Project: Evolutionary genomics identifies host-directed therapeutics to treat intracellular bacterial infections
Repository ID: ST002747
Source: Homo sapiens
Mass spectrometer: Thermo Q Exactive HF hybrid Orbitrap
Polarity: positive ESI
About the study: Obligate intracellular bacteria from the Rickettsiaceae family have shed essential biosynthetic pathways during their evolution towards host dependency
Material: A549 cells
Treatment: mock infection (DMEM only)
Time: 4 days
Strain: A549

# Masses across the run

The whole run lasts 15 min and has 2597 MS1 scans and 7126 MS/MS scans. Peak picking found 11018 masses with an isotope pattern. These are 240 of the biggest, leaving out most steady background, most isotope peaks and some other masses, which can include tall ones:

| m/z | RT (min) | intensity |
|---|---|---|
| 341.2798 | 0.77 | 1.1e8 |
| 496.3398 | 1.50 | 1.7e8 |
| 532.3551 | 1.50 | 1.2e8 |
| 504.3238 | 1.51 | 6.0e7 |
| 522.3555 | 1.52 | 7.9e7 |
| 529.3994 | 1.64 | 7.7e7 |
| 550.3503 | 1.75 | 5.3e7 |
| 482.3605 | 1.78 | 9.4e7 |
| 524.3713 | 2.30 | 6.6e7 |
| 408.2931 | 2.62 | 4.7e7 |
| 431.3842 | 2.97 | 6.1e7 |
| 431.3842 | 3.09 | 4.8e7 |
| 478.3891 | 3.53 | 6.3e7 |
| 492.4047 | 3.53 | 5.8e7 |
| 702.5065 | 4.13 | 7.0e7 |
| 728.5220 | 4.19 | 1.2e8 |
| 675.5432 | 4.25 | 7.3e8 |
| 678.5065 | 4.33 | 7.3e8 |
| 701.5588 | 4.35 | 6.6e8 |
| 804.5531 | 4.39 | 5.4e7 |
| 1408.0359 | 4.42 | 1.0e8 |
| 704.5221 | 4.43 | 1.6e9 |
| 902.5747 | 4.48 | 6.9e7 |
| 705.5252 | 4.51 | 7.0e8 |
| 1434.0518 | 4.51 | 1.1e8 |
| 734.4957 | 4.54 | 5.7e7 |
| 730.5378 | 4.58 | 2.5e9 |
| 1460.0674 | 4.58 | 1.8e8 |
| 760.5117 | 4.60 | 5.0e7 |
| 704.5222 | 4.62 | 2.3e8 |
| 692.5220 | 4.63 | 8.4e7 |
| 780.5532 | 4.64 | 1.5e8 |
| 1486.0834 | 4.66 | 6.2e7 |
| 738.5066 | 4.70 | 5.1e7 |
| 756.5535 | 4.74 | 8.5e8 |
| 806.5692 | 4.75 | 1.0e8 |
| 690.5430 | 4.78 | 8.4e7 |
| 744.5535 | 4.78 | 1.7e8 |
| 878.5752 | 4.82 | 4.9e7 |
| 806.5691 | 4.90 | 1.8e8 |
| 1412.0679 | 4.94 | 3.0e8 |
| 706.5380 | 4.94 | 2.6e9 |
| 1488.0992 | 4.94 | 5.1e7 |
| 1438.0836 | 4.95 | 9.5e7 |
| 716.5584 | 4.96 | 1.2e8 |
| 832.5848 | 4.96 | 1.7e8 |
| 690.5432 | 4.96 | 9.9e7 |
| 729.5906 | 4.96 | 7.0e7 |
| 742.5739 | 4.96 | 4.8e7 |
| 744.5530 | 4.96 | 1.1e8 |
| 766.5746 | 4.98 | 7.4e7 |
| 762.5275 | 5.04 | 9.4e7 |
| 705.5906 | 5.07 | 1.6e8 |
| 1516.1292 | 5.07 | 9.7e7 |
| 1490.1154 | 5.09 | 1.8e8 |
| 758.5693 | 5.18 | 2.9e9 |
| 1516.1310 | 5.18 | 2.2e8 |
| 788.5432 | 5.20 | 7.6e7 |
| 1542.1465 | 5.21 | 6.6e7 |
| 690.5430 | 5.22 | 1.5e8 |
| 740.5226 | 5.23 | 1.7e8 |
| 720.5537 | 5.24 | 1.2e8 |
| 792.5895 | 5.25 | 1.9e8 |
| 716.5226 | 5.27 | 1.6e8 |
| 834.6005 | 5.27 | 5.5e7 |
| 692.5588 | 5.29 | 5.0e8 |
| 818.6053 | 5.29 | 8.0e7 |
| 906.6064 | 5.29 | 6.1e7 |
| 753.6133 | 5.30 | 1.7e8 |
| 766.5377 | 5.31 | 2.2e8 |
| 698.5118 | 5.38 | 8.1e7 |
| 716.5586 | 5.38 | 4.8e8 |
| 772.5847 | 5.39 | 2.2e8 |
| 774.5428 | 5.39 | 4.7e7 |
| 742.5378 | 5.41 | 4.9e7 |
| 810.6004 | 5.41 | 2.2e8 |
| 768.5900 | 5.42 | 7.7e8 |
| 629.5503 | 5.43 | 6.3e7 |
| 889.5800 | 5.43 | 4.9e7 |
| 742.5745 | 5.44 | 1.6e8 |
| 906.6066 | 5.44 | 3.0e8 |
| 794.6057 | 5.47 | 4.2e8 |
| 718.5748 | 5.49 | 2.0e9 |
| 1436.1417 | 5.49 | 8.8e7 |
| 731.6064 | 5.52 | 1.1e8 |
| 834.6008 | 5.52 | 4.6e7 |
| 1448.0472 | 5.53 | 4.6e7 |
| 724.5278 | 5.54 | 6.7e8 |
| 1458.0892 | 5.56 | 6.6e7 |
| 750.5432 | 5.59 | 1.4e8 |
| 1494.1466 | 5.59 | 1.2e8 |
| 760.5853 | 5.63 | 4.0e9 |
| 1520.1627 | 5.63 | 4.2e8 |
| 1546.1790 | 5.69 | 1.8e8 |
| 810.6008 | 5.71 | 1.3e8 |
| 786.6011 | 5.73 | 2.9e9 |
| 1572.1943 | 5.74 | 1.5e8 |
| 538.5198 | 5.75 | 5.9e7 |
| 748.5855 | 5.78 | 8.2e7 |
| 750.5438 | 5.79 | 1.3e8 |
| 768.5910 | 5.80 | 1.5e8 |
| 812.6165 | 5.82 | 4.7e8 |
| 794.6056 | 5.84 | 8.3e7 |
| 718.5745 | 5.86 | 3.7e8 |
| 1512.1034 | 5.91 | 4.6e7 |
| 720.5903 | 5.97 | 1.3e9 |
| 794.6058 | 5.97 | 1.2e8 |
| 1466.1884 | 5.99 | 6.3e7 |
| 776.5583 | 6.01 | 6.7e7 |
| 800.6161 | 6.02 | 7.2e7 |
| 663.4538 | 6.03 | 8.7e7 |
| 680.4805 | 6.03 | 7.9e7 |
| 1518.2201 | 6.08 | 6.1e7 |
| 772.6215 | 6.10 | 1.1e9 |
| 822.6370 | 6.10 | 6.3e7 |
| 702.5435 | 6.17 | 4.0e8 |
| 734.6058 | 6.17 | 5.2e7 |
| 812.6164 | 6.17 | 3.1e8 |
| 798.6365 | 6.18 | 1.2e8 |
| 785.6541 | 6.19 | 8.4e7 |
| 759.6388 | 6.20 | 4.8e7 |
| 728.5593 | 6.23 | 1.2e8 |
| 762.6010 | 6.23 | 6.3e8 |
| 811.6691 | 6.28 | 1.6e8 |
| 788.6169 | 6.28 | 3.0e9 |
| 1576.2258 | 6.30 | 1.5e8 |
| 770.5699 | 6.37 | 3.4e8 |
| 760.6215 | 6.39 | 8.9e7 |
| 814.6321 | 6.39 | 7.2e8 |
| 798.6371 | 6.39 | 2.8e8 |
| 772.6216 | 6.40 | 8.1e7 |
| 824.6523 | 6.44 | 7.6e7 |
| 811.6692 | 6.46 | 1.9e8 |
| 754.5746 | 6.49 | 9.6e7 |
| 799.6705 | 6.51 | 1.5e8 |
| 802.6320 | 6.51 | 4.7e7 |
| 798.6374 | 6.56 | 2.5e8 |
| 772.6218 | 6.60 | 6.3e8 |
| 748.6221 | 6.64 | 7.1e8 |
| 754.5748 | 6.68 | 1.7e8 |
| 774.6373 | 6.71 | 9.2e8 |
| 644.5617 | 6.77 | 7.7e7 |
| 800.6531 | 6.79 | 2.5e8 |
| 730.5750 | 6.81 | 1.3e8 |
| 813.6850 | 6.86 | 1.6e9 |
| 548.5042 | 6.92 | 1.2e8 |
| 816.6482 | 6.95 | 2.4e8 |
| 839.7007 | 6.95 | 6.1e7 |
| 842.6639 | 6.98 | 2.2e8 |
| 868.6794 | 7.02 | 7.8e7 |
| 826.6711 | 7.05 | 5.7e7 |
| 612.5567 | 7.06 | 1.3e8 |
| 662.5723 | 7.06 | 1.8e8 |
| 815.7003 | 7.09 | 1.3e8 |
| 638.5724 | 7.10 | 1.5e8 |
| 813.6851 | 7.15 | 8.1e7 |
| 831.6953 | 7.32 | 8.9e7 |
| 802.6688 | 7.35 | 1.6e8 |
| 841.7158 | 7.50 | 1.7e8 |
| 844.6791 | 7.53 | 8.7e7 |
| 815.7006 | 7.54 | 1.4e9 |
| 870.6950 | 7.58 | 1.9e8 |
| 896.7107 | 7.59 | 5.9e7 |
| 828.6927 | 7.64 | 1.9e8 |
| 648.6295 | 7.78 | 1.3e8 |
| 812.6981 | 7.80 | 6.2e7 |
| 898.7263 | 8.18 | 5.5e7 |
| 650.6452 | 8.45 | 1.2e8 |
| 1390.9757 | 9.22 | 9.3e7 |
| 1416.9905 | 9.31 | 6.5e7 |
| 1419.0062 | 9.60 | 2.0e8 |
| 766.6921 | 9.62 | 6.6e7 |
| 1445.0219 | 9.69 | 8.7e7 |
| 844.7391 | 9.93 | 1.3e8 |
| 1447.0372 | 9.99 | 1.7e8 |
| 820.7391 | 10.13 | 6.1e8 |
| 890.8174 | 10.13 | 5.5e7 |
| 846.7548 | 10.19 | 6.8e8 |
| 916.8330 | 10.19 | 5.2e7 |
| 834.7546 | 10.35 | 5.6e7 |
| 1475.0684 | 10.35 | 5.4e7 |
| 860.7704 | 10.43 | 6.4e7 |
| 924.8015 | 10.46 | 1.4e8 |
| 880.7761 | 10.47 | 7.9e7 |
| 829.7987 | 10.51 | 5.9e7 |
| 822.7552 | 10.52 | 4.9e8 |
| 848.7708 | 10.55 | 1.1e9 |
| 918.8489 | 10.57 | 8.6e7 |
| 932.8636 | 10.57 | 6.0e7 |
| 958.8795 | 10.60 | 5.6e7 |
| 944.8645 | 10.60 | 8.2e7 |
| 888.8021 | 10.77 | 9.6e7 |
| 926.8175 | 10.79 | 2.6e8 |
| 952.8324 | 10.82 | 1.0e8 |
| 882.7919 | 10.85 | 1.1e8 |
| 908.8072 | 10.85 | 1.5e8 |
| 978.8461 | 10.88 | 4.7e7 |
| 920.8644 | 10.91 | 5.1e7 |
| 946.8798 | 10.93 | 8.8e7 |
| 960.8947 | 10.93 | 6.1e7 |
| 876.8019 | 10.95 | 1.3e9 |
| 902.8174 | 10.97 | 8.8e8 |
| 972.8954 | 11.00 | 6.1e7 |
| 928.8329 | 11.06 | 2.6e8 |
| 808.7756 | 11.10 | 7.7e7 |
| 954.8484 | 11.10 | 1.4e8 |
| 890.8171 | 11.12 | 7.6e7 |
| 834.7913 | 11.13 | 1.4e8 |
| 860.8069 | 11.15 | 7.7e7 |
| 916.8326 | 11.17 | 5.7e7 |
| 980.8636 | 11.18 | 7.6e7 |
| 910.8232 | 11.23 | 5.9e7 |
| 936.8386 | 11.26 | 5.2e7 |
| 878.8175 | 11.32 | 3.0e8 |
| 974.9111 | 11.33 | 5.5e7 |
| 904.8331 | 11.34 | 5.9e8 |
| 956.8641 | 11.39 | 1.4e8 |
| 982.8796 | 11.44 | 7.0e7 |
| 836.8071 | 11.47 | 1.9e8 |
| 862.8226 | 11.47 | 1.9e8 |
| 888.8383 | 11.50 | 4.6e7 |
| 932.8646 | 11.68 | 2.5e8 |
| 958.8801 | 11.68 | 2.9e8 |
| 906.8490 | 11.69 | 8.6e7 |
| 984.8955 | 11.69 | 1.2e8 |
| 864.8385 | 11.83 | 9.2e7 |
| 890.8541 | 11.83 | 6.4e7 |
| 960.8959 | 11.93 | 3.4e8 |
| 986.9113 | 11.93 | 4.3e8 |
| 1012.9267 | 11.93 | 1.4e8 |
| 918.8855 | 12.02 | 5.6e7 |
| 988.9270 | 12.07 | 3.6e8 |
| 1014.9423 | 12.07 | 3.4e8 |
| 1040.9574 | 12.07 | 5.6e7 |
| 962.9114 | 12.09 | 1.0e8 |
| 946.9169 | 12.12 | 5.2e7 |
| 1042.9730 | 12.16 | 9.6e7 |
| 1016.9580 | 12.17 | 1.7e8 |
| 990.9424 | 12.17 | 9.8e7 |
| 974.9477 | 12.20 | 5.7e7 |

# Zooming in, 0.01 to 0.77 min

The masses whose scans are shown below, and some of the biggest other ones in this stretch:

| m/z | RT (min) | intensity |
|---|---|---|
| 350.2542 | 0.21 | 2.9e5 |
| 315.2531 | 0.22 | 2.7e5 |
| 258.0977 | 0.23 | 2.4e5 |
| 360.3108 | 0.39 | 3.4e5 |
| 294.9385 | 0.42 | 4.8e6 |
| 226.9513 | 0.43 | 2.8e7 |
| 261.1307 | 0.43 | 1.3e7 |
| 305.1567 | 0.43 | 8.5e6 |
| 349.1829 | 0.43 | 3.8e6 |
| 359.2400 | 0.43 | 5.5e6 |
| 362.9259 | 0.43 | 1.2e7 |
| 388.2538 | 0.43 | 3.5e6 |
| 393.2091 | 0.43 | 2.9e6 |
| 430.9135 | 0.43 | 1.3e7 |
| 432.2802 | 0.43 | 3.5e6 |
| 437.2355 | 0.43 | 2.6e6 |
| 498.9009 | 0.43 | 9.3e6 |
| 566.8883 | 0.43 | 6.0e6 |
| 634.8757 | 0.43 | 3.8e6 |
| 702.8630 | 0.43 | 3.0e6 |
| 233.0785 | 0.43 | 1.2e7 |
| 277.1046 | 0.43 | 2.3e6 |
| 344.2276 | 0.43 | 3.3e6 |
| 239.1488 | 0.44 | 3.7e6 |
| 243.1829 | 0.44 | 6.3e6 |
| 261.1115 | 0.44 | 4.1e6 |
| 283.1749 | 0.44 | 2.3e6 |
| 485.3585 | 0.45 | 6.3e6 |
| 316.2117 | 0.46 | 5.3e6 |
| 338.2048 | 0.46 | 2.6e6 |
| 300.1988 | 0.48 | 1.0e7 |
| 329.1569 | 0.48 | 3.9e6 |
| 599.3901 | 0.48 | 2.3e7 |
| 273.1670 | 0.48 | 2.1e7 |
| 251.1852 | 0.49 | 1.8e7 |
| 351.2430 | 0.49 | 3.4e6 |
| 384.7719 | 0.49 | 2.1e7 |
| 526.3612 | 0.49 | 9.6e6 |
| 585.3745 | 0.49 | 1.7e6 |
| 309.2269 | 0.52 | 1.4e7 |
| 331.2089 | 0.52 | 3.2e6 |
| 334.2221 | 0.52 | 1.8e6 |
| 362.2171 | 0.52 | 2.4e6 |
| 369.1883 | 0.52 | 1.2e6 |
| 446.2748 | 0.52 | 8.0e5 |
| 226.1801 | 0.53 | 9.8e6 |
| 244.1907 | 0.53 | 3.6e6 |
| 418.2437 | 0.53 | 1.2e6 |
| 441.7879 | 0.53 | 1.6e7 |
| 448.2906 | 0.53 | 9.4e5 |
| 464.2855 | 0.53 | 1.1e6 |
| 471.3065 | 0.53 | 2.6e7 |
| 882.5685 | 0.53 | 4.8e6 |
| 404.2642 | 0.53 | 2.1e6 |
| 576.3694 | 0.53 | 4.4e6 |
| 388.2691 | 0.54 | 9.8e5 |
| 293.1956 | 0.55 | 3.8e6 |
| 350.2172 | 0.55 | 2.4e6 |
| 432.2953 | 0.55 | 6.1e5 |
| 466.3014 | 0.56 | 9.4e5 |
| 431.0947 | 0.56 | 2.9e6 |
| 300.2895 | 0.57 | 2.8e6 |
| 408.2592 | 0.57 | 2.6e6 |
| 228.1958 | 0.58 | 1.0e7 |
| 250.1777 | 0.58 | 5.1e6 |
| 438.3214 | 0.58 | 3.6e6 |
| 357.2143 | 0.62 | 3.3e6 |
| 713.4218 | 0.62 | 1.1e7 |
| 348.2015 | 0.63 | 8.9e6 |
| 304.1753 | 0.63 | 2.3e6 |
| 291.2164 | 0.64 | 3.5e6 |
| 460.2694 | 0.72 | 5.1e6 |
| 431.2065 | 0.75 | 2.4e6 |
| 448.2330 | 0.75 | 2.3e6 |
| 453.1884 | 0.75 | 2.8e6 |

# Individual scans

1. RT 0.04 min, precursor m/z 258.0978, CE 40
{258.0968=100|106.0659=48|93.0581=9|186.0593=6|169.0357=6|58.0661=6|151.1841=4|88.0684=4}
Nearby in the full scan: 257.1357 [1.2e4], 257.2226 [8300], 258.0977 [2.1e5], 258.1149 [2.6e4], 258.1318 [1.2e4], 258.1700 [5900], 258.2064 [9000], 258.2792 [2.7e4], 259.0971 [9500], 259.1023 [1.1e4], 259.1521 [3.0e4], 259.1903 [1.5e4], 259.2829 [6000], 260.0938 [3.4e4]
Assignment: Small ions: 106.0659 C7H8N+. Tentative formulas, best first: C11H16NO6+, score 0.13.

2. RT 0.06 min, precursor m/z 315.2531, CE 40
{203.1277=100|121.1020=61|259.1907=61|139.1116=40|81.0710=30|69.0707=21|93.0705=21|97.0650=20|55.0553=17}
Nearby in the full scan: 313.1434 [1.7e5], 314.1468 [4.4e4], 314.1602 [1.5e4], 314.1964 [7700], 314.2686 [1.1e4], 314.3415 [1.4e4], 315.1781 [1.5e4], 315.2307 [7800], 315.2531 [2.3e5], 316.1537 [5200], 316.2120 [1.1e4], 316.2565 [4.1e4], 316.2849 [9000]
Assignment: Likely Dibutyl sebacate, CCCCOC(=O)CCCCCCCCC(=O)OCCCC (C18H34O4, [M+H]+).

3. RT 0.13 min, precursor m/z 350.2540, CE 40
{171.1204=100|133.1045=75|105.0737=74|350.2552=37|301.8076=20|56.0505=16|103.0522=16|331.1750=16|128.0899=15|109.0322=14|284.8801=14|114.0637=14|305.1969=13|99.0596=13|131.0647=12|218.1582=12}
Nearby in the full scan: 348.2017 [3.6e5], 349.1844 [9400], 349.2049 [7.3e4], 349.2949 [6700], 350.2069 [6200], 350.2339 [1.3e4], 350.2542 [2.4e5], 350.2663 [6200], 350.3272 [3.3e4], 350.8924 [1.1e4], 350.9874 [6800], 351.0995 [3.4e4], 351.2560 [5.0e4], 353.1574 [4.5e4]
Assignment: Tentative composition C17H36NO6+. This ion alone may not settle the call. Some main peaks are unassigned, so the spectrum may be mixed.

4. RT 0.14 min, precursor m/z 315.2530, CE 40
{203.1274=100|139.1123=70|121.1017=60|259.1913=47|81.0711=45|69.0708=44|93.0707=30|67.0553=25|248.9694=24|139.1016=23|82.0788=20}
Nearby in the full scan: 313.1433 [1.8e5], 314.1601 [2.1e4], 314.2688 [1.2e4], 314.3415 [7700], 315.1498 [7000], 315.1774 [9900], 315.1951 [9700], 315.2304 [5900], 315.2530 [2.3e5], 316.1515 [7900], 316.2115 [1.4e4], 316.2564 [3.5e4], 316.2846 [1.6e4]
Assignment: [M+H]+ of C18H34O4; best candidate, uncertain: Dibutyl sebacate, CCCCOC(=O)CCCCCCCCC(=O)OCCCC. Confidence 0.67.
Peak formulas, by exact mass: 67.0553 C5H7+ | 69.0708 C5H9+ | 81.0711 C6H9+ | 93.0707 C7H9+ | 121.1017 C9H13+ | 139.1123 C9H15O+ | 259.1913 C14H27O4+ loss of C4H8
Chance of each structure for C18H34O4 [M+H]+: Dibutyl sebacate, CCCCOC(=O)CCCCCCCCC(=O)OCCCC, p=67% | 1-O-butyl 10-O-(2-methylpropyl) decanedioate, CCCCOC(=O)CCCCCCCCC(=O)OCC(C)C, p=4% | not listed, p=29%

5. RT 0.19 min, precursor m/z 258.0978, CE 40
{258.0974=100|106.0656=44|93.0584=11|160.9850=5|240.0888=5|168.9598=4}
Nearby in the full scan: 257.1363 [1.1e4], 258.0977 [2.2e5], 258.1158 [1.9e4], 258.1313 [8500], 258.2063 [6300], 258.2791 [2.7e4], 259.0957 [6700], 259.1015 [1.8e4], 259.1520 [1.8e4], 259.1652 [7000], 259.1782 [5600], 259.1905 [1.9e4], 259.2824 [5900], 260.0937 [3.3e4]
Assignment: Losses from the precursor: H2O to 240.0888. Tentative formulas, best first: C11H16NO6+, score 0.88. The first would be C11H15NO6 as [M+H]+. If C11H16NO6+: fragment formulas: 240.0888 C11H14NO5+, 106.0656 C7H8N+.

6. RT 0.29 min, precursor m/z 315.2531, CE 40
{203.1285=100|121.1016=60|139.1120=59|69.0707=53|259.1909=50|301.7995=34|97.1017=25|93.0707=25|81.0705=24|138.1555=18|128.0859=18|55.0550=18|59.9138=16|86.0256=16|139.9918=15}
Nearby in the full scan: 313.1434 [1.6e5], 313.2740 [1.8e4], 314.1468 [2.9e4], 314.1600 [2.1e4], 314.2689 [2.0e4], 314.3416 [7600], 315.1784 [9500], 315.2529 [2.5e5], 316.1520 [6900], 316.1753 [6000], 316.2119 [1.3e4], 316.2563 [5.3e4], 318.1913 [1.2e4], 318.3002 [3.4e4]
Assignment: [M+H]+ of C18H34O4; best candidate, uncertain: Dibutyl sebacate, CCCCOC(=O)CCCCCCCCC(=O)OCCCC. Confidence 0.68.
Peak formulas, by exact mass: 55.0550 C4H7+ | 69.0707 C5H9+ | 81.0705 C6H9+ | 93.0707 C7H9+ | 97.1017 C7H13+ | 121.1016 C9H13+ | 139.1120 C9H15O+ | 203.1285 C10H19O4+
Chance of each structure for C18H34O4 [M+H]+: Dibutyl sebacate, CCCCOC(=O)CCCCCCCCC(=O)OCCCC, p=68% | 1-O-butyl 10-O-(2-methylpropyl) decanedioate, CCCCOC(=O)CCCCCCCCC(=O)OCC(C)C, p=4% | not listed, p=28%

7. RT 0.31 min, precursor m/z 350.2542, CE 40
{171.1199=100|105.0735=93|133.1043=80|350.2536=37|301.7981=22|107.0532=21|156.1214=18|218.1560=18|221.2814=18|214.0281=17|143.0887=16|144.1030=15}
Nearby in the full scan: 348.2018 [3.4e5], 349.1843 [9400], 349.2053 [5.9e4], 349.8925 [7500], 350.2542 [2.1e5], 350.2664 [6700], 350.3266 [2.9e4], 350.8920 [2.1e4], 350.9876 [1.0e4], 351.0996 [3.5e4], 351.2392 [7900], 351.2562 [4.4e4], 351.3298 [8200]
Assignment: Tentative composition C17H36NO6+. This ion alone may not settle the call. Some main peaks are unassigned, so the spectrum may be mixed.

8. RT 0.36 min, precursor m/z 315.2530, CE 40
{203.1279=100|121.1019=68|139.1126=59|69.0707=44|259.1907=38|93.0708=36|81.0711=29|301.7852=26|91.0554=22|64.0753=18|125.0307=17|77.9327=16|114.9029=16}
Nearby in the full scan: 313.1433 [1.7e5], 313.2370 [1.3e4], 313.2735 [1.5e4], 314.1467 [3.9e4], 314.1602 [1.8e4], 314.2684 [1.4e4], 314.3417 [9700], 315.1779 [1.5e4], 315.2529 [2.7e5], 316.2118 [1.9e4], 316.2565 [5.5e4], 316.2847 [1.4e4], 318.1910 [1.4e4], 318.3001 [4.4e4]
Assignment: [M+H]+ of C18H34O4; best candidate, uncertain: Dibutyl sebacate, CCCCOC(=O)CCCCCCCCC(=O)OCCCC. Confidence 0.66.
Peak formulas, by exact mass: 69.0707 C5H9+ | 81.0711 C6H9+ | 91.0554 C7H7+ | 93.0708 C7H9+ | 121.1019 C9H13+ | 139.1126 C9H15O+
Chance of each structure for C18H34O4 [M+H]+: Dibutyl sebacate, CCCCOC(=O)CCCCCCCCC(=O)OCCCC, p=66% | 1-O-butyl 10-O-(2-methylpropyl) decanedioate, CCCCOC(=O)CCCCCCCCC(=O)OCC(C)C, p=4% | not listed, p=30%

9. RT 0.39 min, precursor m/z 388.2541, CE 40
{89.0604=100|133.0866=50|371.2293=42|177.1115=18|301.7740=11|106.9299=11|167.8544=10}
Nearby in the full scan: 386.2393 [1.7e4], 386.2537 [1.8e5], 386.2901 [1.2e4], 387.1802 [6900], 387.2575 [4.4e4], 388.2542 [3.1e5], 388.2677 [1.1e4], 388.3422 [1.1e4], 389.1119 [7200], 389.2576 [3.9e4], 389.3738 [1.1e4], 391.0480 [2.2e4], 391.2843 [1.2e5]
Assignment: Likely Octaethylene glycol, OCCOCCOCCOCCOCCOCCOCCOCCO (C16H34O9, [M+NH4]+). Confidence 0.90.
Peak formulas, by exact mass: 89.0604 C4H9O2+ from *CCOCCO | 133.0866 C6H13O3+ from *CCOCCOCCO | 371.2293 C16H35O9+ loss of NH3
Chance of each structure for C16H34O9 [M+NH4]+: Octaethylene glycol, OCCOCCOCCOCCOCCOCCOCCOCCO, p=90% | not listed, p=10%

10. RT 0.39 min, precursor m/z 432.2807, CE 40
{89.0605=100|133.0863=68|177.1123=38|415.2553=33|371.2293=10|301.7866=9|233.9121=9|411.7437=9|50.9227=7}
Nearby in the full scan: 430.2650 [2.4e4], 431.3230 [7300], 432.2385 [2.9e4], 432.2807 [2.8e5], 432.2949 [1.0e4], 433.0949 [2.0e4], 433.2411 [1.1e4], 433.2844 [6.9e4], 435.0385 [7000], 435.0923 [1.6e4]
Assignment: Likely Nonaethylene glycol, OCCOCCOCCOCCOCCOCCOCCOCCOCCO (C18H38O10, [M+NH4]+). Confidence 0.86. Likely class: Organooxygen compounds.
Peak formulas, by exact mass: 89.0605 C4H9O2+ from *CCOCCO | 133.0863 C6H13O3+ from *CCOCCOCCO | 177.1123 C8H17O4+ from *CCOCCOCCOCCO | 371.2293 C16H35O9+ from *OCCOCCOCCOCCOCCOCCOCCOCCO | 415.2553 C18H39O10+ loss of NH3
Chance of each structure for C18H38O10 [M+NH4]+: Nonaethylene glycol, OCCOCCOCCOCCOCCOCCOCCOCCOCCO, p=86% | not listed, p=14%

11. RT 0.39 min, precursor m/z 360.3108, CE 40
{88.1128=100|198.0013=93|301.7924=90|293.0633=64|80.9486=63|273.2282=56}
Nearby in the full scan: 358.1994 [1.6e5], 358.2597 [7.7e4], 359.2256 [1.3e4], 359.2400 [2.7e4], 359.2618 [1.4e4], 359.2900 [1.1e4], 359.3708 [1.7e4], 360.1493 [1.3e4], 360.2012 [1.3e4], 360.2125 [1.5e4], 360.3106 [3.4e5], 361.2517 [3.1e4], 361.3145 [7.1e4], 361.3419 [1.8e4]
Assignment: Tentative composition C20H42NO4+. Some main peaks are unassigned, so the spectrum may be mixed.

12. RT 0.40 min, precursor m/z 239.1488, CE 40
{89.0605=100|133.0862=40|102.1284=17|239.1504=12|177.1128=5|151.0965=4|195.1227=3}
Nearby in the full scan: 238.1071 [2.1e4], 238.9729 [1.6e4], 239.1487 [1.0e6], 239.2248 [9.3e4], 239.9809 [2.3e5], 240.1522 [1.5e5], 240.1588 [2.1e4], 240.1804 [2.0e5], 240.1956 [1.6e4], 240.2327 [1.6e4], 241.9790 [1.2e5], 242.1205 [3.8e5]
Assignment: Likely pentaethylene glycol, OCCOCCOCCOCCOCCO (C10H22O6, [M+H]+). Confidence 0.89. Likely class: Organooxygen compounds.
Peak formulas, by exact mass: 89.0605 C4H9O2+ from *CCOCCO | 133.0862 C6H13O3+ from *CCOCCOCCO | 151.0965 C6H15O4+ from *OCCOCCOCCO | 177.1128 C8H17O4+ from *CCOCCOCCOCCO | 239.1504 C10H23O6+ (precursor)
Chance of each structure for C10H22O6 [M+H]+: pentaethylene glycol, OCCOCCOCCOCCOCCO, p=89% | not listed, p=11%

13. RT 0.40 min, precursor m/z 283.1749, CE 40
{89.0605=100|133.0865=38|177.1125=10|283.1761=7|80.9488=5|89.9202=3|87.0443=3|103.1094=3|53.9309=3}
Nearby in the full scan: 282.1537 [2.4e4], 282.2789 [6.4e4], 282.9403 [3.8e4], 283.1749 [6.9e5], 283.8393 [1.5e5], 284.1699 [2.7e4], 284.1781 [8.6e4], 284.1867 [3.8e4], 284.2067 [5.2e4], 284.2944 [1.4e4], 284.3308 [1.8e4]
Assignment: Likely Hexaethylene glycol, OCCOCCOCCOCCOCCOCCO (C12H26O7, [M+H]+). Confidence 0.82. Likely class: Organooxygen compounds.
Peak formulas, by exact mass: 89.0605 C4H9O2+ from *CCOCCO | 133.0865 C6H13O3+ from *CCOCCOCCO | 177.1125 C8H17O4+ from *CCOCCOCCOCCO | 283.1761 C12H27O7+ (precursor)
Chance of each structure for C12H26O7 [M+H]+: Hexaethylene glycol, OCCOCCOCCOCCOCCOCCO, p=82% | not listed, p=18%

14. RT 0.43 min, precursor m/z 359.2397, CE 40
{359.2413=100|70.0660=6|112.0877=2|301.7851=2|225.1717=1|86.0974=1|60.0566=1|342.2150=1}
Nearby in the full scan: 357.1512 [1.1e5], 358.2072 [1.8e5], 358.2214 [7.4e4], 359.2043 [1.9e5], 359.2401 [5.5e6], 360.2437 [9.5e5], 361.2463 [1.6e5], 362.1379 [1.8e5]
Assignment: Ion C15H31N6O4+, likely [M+H]+ of C15H30N6O4; structure open. This scan alone may not settle the call. Confidence 0.92.
Peak formulas, by exact mass: 70.0660 C4H8N+ | 86.0974 C5H12N+ | 112.0877 C5H10N3+ | 225.1717 C11H21N4O+ | 342.2150 C15H28N5O4+ loss of NH3 | 359.2413 C15H31N6O4+ (precursor)

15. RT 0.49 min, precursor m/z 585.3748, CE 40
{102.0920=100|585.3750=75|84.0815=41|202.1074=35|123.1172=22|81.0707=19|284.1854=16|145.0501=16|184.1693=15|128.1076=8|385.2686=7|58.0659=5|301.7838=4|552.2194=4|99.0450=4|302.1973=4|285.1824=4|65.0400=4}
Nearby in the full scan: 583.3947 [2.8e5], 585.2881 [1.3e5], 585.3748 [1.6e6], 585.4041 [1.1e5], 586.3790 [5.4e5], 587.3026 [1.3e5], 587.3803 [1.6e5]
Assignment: Tentative composition C30H53N2O9+. Confidence 0.69.
Peak formulas, by exact mass: 58.0659 C3H8N+ | 81.0707 C6H9+ | 84.0815 C5H10N+ | 99.0450 C5H7O2+ | 102.0920 C5H12NO+ | 123.1172 C9H15+ | 128.1076 C7H14NO+ | 145.0501 C6H9O4+ | 585.3750 C30H53N2O9+ (precursor)
Chance of each structure for C30H52N2O9 [M+H]+: CC1(C)CC(OC(=O)CCC(=O)OC2CC(C)(C)N(CCOC(=O)CCC(=O)O)C(C)(C)C2)CC(C)(C)N1CCO (in silico), p=10% | not listed, p=90%

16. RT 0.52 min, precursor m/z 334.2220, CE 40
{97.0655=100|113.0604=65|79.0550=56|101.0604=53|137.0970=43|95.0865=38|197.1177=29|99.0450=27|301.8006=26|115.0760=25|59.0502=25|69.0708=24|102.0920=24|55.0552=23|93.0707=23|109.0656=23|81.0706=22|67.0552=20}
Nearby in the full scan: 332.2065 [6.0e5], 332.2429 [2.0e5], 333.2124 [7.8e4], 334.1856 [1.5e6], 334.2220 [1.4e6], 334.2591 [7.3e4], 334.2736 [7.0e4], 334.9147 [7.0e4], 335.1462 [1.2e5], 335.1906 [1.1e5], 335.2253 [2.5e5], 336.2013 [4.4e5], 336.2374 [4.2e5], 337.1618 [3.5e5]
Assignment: The ion is C16H32NO6+. This scan alone may not settle the call. Confidence 0.96. The spectrum may be mixed.
Peak formulas, by exact mass: 55.0552 C4H7+ | 59.0502 C3H7O+ | 67.0552 C5H7+ | 69.0708 C5H9+ | 79.0550 C6H7+ | 81.0706 C6H9+ | 93.0707 C7H9+ | 95.0865 C7H11+ | 97.0655 C6H9O+ | 99.0450 C5H7O2+ | 101.0604 C5H9O2+ | 109.0656 C7H9O+ | 113.0604 C6H9O2+ | 115.0760 C6H11O2+ | 137.0970 C9H13O+

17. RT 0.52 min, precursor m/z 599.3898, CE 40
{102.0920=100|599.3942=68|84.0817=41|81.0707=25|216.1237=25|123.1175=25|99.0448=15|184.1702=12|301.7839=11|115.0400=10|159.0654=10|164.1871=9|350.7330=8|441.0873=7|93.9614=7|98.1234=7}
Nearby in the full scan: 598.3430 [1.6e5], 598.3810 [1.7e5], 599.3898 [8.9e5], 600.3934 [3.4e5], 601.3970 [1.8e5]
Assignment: Small ions: 123.1175 C9H15+, 115.0400 C5H7O3+, 102.0920 C5H12NO+, 99.0448 C5H7O2+, 84.0817 C5H10N+, 81.0707 C6H9+. Possible markers: 84.0817 (lysine or pipecolate immonium). Tentative formulas, best first: C31H55N2O9+, score 0.38.

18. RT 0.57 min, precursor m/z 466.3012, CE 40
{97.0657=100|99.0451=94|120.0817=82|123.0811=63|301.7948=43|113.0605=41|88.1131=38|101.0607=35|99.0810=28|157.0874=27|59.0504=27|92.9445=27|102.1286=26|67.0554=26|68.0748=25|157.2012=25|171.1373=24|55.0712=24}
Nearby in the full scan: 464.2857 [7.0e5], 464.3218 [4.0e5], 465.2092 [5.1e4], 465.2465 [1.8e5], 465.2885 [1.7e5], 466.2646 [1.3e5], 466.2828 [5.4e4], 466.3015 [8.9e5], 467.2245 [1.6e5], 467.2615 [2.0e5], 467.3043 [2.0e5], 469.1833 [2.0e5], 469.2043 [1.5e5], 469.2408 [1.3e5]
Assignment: Tentative formulas, best first: C22H44NO9+, score 0.76. If C22H44NO9+: fragment formulas: 157.0874 C8H13O3+, 123.0811 C8H11O+, 113.0605 C6H9O2+, 101.0607 C5H9O2+, 99.0810 C6H11O+, 99.0451 C5H7O2+, 97.0657 C6H9O+, 67.0554 C5H7+, 59.0504 C3H7O+.

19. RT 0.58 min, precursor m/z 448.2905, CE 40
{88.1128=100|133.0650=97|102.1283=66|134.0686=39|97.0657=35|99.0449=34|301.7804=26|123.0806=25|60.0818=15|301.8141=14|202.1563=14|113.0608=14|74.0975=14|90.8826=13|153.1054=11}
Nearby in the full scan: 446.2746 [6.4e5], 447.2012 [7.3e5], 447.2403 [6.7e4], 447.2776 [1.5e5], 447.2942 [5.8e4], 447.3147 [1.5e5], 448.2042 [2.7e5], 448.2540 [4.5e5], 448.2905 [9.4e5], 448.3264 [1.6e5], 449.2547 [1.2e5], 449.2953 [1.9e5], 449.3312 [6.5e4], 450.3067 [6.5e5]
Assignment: The ion is C22H42NO8+. This scan alone may not settle the call. Confidence 0.91.
Peak formulas, by exact mass: 97.0657 C6H9O+ | 99.0449 C5H7O2+ | 113.0608 C6H9O2+ | 123.0806 C8H11O+ | 133.0650 C9H9O+

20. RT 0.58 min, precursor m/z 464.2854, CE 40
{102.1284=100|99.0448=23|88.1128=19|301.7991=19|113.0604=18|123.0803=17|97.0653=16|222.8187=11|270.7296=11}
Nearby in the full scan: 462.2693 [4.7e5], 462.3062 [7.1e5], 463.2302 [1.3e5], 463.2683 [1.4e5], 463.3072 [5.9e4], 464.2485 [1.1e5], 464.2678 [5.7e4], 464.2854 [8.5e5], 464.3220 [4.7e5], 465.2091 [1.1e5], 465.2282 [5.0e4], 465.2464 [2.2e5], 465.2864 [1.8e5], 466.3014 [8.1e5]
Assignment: Tentative composition C22H42NO9+. This ion alone may not settle the call. Confidence 0.67.
Peak formulas, by exact mass: 88.1128 C5H14N+ | 97.0653 C6H9O+ | 99.0448 C5H7O2+ | 102.1284 C6H16N+ | 113.0604 C6H9O2+ | 123.0803 C8H11O+

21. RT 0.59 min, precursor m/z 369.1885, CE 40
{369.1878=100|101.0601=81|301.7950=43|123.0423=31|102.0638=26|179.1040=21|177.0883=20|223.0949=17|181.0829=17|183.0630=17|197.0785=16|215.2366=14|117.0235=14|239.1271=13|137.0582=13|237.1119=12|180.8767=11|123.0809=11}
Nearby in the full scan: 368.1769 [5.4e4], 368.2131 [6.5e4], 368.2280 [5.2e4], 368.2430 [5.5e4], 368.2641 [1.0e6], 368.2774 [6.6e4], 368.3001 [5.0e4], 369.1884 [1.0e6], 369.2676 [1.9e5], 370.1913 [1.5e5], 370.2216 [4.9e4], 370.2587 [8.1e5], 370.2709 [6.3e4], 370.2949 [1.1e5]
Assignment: Small ions: 123.0809 C8H11O+, 101.0601 C5H9O2+.

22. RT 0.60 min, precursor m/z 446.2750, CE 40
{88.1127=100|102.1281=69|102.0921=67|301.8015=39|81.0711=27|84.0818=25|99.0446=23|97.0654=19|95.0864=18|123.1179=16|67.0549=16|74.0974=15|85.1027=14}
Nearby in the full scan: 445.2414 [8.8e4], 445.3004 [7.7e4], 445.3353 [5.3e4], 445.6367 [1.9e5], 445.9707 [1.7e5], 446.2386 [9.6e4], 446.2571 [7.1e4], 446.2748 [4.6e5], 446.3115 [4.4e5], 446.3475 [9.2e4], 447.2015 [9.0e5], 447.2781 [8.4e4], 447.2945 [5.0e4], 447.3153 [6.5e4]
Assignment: Tentative composition C22H40NO8+. This scan alone may not settle the call. Confidence 0.84. The spectrum may be mixed.
Peak formulas, by exact mass: 67.0549 C5H7+ | 81.0711 C6H9+ | 85.1027 C6H13+ | 95.0864 C7H11+ | 97.0654 C6H9O+ | 99.0446 C5H7O2+ | 123.1179 C9H15+

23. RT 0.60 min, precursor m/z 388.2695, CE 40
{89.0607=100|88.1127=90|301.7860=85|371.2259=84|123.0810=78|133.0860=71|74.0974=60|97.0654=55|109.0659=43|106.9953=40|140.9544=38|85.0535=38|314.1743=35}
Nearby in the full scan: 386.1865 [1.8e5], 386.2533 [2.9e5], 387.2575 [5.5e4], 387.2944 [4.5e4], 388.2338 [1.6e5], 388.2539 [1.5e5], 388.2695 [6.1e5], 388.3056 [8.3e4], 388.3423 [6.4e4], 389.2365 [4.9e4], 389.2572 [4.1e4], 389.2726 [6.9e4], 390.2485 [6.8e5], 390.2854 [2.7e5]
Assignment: Tentative composition C20H38NO6+. This spectrum alone may not be enough to confirm it. Confidence 0.78.
Peak formulas, by exact mass: 89.0607 C4H9O2+ | 97.0654 C6H9O+ | 109.0659 C7H9O+ | 123.0810 C8H11O+ | 133.0860 C6H13O3+ | 314.1743 C16H26O6+•

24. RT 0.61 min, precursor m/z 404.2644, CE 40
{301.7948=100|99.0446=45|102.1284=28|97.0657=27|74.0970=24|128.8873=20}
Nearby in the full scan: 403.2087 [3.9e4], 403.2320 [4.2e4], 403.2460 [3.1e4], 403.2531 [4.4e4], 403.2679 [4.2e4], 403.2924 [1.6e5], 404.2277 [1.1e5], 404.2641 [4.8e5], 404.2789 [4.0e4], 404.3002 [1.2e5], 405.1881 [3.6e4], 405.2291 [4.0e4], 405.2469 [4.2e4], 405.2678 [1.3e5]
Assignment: The ion is C20H38NO7+. This scan alone may not settle the call. Confidence 0.91.
Peak formulas, by exact mass: 97.0657 C6H9O+ | 99.0446 C5H7O2+

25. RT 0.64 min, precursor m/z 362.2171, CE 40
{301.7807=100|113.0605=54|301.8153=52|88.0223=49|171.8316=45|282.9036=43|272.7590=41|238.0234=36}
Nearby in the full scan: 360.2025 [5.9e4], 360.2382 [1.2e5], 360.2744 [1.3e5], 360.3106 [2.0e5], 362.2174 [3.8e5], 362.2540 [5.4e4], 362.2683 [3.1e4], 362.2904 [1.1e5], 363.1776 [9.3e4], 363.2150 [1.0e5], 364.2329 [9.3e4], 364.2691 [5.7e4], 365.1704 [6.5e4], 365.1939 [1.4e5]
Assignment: The ion is C17H32NO7+. This scan alone may not settle the call. Some main peaks are unassigned, so the spectrum may be mixed.

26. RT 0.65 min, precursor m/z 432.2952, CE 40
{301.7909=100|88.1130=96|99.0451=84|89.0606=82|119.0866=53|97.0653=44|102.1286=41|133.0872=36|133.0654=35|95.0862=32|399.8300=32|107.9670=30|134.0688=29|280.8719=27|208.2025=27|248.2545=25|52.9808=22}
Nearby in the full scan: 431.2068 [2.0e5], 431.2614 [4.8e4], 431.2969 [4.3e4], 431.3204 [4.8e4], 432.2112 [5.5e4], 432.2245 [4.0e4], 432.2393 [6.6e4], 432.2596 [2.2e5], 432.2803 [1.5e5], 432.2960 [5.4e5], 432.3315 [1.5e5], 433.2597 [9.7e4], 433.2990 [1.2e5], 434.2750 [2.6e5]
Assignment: Small ions: 133.0872 C6H13O3+, 119.0866 C9H11+, 102.1286 C6H16N+, 99.0451 C5H7O2+, 97.0653 C6H9O+, 95.0862 C7H11+, 89.0606 C4H9O2+, 88.1130 C5H14N+. Possible markers: 133.0872 (polyethylene glycol unit), 89.0606 (polyethylene glycol unit). The spectrum may be mixed.

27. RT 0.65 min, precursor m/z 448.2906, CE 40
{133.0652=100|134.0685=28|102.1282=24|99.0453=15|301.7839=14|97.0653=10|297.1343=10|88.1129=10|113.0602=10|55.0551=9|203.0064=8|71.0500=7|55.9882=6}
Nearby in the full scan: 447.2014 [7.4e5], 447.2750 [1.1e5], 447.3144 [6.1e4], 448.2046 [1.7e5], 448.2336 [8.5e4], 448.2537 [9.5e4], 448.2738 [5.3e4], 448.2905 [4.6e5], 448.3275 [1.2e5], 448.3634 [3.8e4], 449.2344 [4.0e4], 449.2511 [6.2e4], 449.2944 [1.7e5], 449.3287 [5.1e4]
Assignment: Tentative composition C22H42NO8+. This scan alone may not settle the call. Confidence 0.89. The spectrum may be mixed.
Peak formulas, by exact mass: 55.0551 C4H7+ | 71.0500 C4H7O+ | 97.0653 C6H9O+ | 99.0453 C5H7O2+ | 113.0602 C6H9O2+ | 133.0652 C9H9O+

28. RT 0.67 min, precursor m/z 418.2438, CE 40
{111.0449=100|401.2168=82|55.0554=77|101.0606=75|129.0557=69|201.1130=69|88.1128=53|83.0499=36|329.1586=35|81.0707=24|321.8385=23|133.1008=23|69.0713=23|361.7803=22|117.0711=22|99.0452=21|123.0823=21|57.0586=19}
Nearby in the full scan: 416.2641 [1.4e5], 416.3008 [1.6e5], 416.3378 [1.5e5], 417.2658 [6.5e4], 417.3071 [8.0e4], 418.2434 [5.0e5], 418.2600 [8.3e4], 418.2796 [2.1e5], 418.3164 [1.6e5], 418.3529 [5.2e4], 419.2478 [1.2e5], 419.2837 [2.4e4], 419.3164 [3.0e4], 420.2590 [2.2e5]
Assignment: Tentative composition C20H36NO8+. Confidence 0.81. The spectrum may be mixed.
Peak formulas, by exact mass: 55.0554 C4H7+ | 81.0707 C6H9+ | 83.0499 C5H7O+ | 88.1128 C5H14N+ | 99.0452 C5H7O2+ | 101.0606 C5H9O2+ | 111.0449 C6H7O2+ | 117.0711 C9H9+ | 129.0557 C6H9O3+ | 201.1130 C10H17O4+

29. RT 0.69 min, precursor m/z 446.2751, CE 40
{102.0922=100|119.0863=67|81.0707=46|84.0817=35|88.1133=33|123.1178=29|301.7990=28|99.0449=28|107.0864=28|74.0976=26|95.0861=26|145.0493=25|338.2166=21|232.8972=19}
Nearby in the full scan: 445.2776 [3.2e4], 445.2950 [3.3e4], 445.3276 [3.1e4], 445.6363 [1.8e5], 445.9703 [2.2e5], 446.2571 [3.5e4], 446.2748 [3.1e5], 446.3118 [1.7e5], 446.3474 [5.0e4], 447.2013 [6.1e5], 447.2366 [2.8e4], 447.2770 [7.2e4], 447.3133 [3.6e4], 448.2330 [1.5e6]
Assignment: Tentative composition C22H40NO8+. This scan alone may not settle the call. Confidence 0.84. The spectrum may be mixed.
Peak formulas, by exact mass: 81.0707 C6H9+ | 95.0861 C7H11+ | 99.0449 C5H7O2+ | 107.0864 C8H11+ | 119.0863 C9H11+ | 123.1178 C9H15+

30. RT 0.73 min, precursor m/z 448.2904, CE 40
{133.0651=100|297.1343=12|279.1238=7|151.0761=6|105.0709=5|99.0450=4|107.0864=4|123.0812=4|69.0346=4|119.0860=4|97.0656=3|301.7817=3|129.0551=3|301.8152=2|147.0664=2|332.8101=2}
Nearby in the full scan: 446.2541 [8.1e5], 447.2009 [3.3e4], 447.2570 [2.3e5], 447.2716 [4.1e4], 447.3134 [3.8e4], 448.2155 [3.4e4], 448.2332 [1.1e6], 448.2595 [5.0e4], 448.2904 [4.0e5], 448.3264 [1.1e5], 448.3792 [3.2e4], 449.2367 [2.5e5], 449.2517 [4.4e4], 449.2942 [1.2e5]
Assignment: Tentative composition C22H42NO8+. This scan alone may not settle the call. Confidence 0.90. The spectrum may be mixed.
Peak formulas, by exact mass: 99.0450 C5H7O2+ | 105.0709 C8H9+ | 107.0864 C8H11+ | 123.0812 C8H11O+ | 133.0651 C9H9O+ | 151.0761 C9H11O2+

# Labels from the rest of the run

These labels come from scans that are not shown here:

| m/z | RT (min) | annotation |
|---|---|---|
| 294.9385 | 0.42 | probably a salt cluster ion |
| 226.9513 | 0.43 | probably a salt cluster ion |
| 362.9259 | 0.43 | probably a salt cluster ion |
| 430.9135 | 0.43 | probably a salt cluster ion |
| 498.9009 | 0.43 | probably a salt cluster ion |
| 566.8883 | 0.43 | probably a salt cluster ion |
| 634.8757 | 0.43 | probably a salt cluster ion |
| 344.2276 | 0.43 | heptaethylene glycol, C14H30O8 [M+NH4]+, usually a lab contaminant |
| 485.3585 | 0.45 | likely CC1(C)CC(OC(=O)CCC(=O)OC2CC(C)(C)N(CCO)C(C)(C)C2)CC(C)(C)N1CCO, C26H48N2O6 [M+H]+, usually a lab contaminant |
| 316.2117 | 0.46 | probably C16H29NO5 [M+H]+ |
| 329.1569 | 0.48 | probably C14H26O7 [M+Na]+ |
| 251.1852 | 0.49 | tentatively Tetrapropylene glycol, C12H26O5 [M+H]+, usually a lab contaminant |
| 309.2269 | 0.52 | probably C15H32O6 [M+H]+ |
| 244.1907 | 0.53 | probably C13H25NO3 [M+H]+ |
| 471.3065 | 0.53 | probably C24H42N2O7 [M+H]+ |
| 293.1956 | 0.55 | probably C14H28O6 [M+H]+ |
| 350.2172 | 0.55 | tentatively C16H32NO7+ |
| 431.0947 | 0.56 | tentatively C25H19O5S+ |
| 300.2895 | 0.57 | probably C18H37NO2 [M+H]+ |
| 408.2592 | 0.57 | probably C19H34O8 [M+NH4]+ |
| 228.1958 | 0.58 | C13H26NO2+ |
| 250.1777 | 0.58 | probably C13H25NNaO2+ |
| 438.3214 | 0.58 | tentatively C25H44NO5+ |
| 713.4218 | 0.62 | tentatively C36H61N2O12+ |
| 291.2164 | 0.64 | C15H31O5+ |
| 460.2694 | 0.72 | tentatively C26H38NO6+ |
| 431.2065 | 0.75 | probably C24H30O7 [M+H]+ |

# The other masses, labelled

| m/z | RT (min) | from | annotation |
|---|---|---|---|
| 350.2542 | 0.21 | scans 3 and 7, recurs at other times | tentatively C17H36NO6+ (the spectrum may be mixed) (perhaps background, or a peak's tail) |
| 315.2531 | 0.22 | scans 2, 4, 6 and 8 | likely Dibutyl sebacate, C18H34O4 [M+H]+, usually a lab contaminant |
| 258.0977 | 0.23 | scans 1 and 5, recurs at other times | unassigned (perhaps background, or a peak's tail) |
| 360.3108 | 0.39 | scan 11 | tentatively C20H42NO4+ (the spectrum may be mixed) |
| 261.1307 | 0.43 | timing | probably [M+Na]+ of the molecule that gives 239.1488 (likely pentaethylene glycol), usually a lab contaminant |
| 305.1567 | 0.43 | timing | probably [M+Na]+ of the molecule that gives 283.1749 (likely Hexaethylene glycol), usually a lab contaminant |
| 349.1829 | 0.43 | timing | probably [M+Na]+ of the molecule that gives 344.2276 (heptaethylene glycol), usually a lab contaminant |
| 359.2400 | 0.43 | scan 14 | probably C15H30N6O4 [M+H]+ |
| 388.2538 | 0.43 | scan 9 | likely Octaethylene glycol, C16H34O9 [M+NH4]+, usually a lab contaminant |
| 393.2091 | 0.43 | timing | probably [M+Na]+ of the molecule that gives 388.2538 (likely Octaethylene glycol), usually a lab contaminant |
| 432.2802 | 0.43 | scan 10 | likely Nonaethylene glycol, C18H38O10 [M+NH4]+, usually a lab contaminant |
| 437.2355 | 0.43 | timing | probably [M+Na]+ of the molecule that gives 432.2802 (likely Nonaethylene glycol), usually a lab contaminant |
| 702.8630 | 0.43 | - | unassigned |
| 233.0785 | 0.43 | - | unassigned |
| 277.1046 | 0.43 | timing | probably [M+K]+ of the molecule that gives 239.1488 (likely pentaethylene glycol), usually a lab contaminant |
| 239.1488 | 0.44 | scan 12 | likely pentaethylene glycol, C10H22O6 [M+H]+, usually a lab contaminant |
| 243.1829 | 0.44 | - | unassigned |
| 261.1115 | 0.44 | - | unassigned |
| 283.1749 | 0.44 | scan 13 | likely Hexaethylene glycol, C12H26O7 [M+H]+, usually a lab contaminant |
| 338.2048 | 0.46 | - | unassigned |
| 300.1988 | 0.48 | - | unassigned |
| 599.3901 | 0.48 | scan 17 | unassigned |
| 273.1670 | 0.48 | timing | probably [M+Na]+ of the molecule that gives 251.1852 (tentatively Tetrapropylene glycol), usually a lab contaminant |
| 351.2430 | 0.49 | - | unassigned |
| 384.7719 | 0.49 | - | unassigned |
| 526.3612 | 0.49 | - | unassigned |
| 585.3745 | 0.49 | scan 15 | tentatively C30H53N2O9+ |
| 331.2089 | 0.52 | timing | probably [M+Na]+ of the molecule that gives 309.2269 (C15H32O6) |
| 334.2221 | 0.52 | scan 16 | probably C16H32NO6+ (the spectrum may be mixed) |
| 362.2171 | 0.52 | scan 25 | probably C17H32NO7+ (the spectrum may be mixed) |
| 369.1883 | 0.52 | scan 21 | unassigned |
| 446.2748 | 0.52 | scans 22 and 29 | tentatively C22H40NO8+ (the spectrum may be mixed) |
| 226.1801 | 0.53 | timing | probably [M+H-H2O]+ of the molecule that gives 244.1907 (C13H25NO3) |
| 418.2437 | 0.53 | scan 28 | tentatively C20H36NO8+ (the spectrum may be mixed) |
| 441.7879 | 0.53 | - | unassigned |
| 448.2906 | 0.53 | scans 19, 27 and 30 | probably C22H42NO8+ |
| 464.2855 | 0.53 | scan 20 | tentatively C22H42NO9+ |
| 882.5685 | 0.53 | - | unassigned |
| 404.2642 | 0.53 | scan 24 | probably C20H38NO7+ |
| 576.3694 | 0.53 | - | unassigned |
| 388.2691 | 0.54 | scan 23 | tentatively C20H38NO6+ |
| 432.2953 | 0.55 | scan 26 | unassigned |
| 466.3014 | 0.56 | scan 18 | unassigned |
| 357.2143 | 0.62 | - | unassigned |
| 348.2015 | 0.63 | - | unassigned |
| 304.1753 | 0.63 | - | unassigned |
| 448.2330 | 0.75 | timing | probably [M+NH4]+ of the molecule that gives 431.2065 (C24H30O7) |
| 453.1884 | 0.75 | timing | probably [M+Na]+ of the molecule that gives 431.2065 (C24H30O7) |

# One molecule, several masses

- At 0.43 min, 2 masses probably come from one molecule, likely Nonaethylene glycol (C18H38O10), usually a lab contaminant: 432.2802 [M+NH4]+ and 437.2355 [M+Na]+.
- At 0.43 min, 2 masses probably come from one molecule, likely Octaethylene glycol (C16H34O9), usually a lab contaminant: 388.2538 [M+NH4]+ and 393.2091 [M+Na]+.
- At 0.43 min, 2 masses probably come from one molecule, heptaethylene glycol (C14H30O8), usually a lab contaminant: 344.2276 [M+NH4]+ and 349.1829 [M+Na]+.
- At 0.44 min, 3 masses probably come from one molecule, likely pentaethylene glycol (C10H22O6), usually a lab contaminant: 239.1488 [M+H]+, 261.1307 [M+Na]+ and 277.1046 [M+K]+.
- At 0.44 min, 2 masses probably come from one molecule, likely Hexaethylene glycol (C12H26O7), usually a lab contaminant: 283.1749 [M+H]+ and 305.1567 [M+Na]+.
- At 0.49 min, 2 masses probably come from one molecule, tentatively Tetrapropylene glycol (C12H26O5), usually a lab contaminant: 251.1852 [M+H]+ and 273.1670 [M+Na]+.
- At 0.52 min, 2 masses probably come from one molecule, C15H32O6: 309.2269 [M+H]+ and 331.2089 [M+Na]+.
- At 0.53 min, 2 masses probably come from one molecule, C13H25NO3: 244.1907 [M+H]+ and 226.1801 [M+H-H2O]+.
- At 0.75 min, 3 masses probably come from one molecule, C24H30O7: 431.2065 [M+H]+, 453.1884 [M+Na]+ and 448.2330 [M+NH4]+.